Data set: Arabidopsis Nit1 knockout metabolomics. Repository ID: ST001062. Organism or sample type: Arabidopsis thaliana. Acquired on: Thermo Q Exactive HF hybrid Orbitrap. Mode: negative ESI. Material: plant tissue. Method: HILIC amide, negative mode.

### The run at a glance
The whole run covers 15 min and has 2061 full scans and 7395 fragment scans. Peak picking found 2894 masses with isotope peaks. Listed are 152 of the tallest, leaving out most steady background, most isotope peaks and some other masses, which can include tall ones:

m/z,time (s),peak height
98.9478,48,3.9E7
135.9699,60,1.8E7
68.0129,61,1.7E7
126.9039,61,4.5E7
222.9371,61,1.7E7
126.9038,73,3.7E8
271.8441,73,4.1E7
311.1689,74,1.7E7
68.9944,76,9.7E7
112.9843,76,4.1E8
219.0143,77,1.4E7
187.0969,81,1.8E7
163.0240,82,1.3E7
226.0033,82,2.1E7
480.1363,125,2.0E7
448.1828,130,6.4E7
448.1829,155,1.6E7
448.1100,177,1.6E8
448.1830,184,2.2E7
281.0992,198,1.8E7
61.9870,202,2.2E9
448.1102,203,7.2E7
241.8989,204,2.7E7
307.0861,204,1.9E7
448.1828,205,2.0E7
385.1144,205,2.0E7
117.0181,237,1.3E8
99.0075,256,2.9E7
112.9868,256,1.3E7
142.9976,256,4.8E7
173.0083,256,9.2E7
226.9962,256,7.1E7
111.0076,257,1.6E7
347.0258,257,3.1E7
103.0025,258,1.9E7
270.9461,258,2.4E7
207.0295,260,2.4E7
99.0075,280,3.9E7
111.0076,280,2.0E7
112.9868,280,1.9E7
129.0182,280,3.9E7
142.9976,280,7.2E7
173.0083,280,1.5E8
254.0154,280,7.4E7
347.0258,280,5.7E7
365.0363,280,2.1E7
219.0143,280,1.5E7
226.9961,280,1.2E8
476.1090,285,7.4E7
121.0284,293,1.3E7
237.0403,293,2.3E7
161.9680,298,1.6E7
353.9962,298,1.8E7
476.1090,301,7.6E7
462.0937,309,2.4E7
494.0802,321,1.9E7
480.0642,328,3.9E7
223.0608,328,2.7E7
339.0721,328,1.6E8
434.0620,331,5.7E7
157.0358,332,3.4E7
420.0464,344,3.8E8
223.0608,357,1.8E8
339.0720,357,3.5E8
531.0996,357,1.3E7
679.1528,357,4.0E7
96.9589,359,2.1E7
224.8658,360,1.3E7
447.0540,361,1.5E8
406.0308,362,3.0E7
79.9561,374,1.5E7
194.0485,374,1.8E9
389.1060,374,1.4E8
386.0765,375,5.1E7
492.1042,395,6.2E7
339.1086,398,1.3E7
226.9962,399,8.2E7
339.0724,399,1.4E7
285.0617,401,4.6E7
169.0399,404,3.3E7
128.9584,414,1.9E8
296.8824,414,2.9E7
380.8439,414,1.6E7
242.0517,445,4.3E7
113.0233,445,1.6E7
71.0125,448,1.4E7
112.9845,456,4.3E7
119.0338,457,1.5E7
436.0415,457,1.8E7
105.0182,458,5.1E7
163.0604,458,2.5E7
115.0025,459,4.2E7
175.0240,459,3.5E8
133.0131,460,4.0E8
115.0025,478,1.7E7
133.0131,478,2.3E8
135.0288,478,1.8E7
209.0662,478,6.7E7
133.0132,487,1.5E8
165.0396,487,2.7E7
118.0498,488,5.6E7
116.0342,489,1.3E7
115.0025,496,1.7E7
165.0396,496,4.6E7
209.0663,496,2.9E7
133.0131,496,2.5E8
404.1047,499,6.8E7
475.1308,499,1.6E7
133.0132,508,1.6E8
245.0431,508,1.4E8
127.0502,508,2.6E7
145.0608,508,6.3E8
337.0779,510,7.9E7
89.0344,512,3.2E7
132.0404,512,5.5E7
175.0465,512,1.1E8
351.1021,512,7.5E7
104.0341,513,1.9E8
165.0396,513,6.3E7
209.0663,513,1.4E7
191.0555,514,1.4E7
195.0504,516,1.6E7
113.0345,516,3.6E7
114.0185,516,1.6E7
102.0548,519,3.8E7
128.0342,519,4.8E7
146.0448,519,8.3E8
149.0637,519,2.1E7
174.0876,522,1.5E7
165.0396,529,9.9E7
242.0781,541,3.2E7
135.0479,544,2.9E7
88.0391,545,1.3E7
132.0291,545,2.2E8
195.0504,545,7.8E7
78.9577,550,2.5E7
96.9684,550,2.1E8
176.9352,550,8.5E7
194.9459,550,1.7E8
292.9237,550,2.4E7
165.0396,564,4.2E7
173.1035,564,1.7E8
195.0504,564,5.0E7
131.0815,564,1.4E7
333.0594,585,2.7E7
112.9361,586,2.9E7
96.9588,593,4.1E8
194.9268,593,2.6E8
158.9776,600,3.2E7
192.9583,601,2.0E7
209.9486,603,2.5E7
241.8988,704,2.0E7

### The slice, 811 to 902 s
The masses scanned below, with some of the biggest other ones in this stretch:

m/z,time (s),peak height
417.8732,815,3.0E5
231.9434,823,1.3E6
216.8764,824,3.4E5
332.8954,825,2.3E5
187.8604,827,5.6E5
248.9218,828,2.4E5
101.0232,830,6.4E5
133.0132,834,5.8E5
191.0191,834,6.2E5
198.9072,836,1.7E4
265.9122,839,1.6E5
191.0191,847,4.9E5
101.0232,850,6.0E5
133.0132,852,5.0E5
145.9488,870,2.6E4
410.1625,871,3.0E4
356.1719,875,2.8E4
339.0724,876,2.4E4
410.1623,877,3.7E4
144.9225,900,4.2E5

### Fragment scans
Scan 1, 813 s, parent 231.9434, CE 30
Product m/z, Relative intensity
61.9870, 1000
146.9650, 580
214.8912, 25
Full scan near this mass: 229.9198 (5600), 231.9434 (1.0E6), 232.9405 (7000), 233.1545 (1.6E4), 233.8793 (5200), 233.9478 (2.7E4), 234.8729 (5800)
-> Likely salt cluster ion: N3O9Na2-. Estimated probability 0.97.

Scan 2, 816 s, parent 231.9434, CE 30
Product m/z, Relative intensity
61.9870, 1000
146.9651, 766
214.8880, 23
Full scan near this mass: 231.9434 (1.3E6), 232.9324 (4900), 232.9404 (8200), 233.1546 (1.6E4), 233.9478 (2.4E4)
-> Likely salt cluster ion: N3O9Na2-. Estimated probability 0.97.

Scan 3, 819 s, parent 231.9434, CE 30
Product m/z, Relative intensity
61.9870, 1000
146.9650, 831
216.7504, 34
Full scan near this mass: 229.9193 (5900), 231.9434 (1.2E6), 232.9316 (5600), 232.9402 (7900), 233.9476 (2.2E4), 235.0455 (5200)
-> Likely salt cluster ion: N3O9Na2-. Estimated probability 0.97.

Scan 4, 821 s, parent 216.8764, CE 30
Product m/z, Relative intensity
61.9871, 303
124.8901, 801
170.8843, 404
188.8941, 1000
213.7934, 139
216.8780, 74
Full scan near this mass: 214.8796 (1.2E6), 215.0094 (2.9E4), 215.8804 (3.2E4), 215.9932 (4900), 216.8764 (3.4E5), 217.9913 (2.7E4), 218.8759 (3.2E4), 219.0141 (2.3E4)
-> Reads as inorganic or metal-containing ion. Estimated probability 0.80.

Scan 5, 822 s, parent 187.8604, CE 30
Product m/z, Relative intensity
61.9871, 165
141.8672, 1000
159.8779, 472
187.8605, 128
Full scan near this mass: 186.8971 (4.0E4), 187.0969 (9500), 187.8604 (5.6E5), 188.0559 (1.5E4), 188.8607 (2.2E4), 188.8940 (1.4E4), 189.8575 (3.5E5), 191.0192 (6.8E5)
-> Reads as inorganic or metal-containing ion. Estimated probability 0.80.

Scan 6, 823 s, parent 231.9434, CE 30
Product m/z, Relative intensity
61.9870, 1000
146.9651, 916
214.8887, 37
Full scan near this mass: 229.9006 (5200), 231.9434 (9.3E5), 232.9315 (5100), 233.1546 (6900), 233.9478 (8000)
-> Likely salt cluster ion: N3O9Na2-. Estimated probability 0.97.

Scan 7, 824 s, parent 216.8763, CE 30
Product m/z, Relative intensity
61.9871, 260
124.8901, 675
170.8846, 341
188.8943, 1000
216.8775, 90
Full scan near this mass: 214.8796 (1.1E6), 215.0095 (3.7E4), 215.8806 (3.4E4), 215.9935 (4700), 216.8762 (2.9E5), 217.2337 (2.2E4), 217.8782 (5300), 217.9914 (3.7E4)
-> Reads as inorganic or metal-containing ion. Estimated probability 0.80.

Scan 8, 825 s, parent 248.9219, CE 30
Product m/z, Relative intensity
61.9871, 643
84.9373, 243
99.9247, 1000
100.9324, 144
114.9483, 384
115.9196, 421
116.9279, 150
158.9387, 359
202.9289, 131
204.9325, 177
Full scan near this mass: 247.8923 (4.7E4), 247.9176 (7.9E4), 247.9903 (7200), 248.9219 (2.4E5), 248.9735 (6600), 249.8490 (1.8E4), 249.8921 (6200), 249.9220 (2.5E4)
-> Reads as inorganic or metal-containing ion. Estimated probability 0.80.

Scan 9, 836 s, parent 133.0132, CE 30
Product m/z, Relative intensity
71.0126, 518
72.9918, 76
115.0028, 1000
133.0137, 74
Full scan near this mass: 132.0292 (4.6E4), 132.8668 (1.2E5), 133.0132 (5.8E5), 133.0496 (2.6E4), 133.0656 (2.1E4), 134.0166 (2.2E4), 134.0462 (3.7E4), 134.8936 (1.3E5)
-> The ion is C4H5O5-. Estimated probability 0.92.
Peak assignments:
71.0126 = C3H3O2- loss of CH2O3
72.9918 = C2HO3- loss of C2H4O2
115.0028 = C4H3O4- loss of H2O
133.0137 = C4H5O5- precursor

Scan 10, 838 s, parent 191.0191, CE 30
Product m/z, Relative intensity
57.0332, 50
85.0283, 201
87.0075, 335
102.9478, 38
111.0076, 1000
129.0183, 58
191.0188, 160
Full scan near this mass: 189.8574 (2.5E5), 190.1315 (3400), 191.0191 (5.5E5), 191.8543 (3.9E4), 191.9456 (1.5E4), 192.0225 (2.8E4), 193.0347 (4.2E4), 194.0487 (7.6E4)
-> Neutral formula C6H8O7 ([M-H]-); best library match Citric acid, SMILES O=C(O)CC(O)(CC(=O)O)C(=O)O.
Peak assignments:
57.0332 = C3H5O-
85.0283 = C4H5O2-
87.0075 = C3H3O3-
111.0076 = C5H3O3- loss of CH4O4
129.0183 = C5H5O4- loss of CH2O3
191.0188 = C6H7O7- precursor

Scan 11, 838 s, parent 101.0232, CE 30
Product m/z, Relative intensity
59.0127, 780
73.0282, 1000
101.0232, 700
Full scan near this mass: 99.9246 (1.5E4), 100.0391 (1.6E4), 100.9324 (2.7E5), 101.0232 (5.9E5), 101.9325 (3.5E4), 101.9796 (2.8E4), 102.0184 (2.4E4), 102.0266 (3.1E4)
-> The ion is C4H5O3-. Estimated probability 0.91.
Peak assignments:
59.0127 = C2H3O2- loss of C2H2O
73.0282 = C3H5O2- loss of CO
101.0232 = C4H5O3- precursor

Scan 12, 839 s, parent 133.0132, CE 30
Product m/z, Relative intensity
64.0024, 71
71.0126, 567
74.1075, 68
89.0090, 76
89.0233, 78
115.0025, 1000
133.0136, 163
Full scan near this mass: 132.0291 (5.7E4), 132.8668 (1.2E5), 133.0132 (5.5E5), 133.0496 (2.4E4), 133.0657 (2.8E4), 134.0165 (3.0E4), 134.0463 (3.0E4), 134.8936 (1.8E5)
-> The ion is C4H5O5-. Estimated probability 0.92.
Peak assignments:
71.0126 = C3H3O2- loss of CH2O3
89.0233 = C3H5O3- loss of CO2
115.0025 = C4H3O4- loss of H2O
133.0136 = C4H5O5- precursor

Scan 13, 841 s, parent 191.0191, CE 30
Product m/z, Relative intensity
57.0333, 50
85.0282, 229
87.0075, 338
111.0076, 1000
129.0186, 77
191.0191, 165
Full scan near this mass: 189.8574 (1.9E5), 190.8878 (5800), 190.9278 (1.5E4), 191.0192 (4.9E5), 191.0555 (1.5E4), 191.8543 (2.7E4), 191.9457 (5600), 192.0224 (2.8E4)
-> [M-H]- of Citric acid (C6H8O7); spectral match. O=C(O)CC(O)(CC(=O)O)C(=O)O Isomers are not excluded.
Peak assignments:
57.0333 = C3H5O-
85.0282 = C4H5O2-
87.0075 = C3H3O3-
111.0076 = C5H3O3- loss of CH4O4
129.0186 = C5H5O4- loss of CH2O3
191.0191 = C6H7O7- precursor

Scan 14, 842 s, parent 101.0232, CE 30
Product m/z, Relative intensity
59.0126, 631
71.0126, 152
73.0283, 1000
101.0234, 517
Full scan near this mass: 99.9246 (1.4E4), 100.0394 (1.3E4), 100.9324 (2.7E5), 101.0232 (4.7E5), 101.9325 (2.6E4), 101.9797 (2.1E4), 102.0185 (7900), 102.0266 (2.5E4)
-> The ion is C4H5O3-. Estimated probability 0.91.
Peak assignments:
59.0126 = C2H3O2- loss of C2H2O
71.0126 = C3H3O2- loss of CH2O
73.0283 = C3H5O2- loss of CO
101.0234 = C4H5O3- precursor

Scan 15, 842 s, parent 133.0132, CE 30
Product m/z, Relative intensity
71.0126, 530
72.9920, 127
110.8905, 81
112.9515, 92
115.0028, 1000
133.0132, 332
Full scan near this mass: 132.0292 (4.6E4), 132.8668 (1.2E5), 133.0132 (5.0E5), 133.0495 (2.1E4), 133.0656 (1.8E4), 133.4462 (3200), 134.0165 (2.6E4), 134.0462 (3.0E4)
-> The ion is C4H5O5-. Estimated probability 0.92.
Peak assignments:
71.0126 = C3H3O2- loss of CH2O3
72.9920 = C2HO3- loss of C2H4O2
115.0028 = C4H3O4- loss of H2O
133.0132 = C4H5O5- precursor

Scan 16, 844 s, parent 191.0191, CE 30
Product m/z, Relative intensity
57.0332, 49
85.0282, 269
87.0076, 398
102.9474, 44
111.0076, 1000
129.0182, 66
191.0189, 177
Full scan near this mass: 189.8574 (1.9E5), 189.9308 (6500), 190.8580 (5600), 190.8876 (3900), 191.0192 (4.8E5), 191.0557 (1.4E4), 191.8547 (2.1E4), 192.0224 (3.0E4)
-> Citric acid, C6H8O7, [M-H]-, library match (level 2). SMILES O=C(O)CC(O)(CC(=O)O)C(=O)O.
Peak assignments:
57.0332 = C3H5O-
85.0282 = C4H5O2-
87.0076 = C3H3O3-
111.0076 = C5H3O3- loss of CH4O4
129.0182 = C5H5O4- loss of CH2O3
191.0189 = C6H7O7- precursor

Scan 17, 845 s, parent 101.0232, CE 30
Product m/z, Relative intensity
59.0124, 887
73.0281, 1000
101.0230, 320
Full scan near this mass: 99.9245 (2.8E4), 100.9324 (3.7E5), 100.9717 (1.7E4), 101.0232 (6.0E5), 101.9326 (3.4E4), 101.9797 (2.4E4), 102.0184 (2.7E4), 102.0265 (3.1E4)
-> The ion is C4H5O3-. Estimated probability 0.91.
Peak assignments:
59.0124 = C2H3O2- loss of C2H2O
73.0281 = C3H5O2- loss of CO
101.0230 = C4H5O3- precursor

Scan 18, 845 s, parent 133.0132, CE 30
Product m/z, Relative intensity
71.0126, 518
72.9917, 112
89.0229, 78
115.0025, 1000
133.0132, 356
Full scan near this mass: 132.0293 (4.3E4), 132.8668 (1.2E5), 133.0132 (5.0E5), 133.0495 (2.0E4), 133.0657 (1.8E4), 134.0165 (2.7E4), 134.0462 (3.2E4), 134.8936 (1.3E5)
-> The ion is C4H5O5-. Estimated probability 0.92.
Peak assignments:
71.0126 = C3H3O2- loss of CH2O3
72.9917 = C2HO3- loss of C2H4O2
89.0229 = C3H5O3- loss of CO2
115.0025 = C4H3O4- loss of H2O
133.0132 = C4H5O5- precursor

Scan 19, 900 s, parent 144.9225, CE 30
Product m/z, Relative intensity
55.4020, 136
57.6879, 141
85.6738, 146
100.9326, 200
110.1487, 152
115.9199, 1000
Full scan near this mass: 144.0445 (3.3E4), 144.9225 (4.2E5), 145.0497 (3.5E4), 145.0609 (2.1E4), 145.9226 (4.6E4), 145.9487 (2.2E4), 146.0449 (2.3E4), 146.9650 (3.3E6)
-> Reads as inorganic or metal-containing ion. A better scan would help confirm this. Estimated probability 0.78.

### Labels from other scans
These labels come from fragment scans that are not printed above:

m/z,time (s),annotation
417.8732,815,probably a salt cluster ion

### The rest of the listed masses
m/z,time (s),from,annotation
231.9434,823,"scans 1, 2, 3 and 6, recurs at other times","probably a salt cluster ion (perhaps background, or a peak's tail)"
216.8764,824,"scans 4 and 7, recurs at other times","probably an inorganic or metal-containing ion (perhaps background, or a peak's tail)"
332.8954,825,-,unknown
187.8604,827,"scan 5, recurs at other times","probably an inorganic or metal-containing ion (perhaps background, or a peak's tail)"
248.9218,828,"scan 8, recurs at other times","probably an inorganic or metal-containing ion (perhaps background, or a peak's tail)"
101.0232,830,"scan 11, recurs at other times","C4H5O3- (perhaps background, or a peak's tail)"
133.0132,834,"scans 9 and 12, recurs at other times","C4H5O5- (perhaps background, or a peak's tail)"
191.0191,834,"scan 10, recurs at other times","putatively Citric acid, C6H8O7 [M-H]- (perhaps background, or a peak's tail)"
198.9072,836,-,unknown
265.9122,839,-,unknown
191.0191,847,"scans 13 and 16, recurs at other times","putatively Citric acid, C6H8O7 [M-H]- (perhaps background, or a peak's tail)"
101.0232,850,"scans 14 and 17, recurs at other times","C4H5O3- (perhaps background, or a peak's tail)"
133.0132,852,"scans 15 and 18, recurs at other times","C4H5O5- (perhaps background, or a peak's tail)"
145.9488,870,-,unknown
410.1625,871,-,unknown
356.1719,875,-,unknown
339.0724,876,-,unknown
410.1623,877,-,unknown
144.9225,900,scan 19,probably an inorganic or metal-containing ion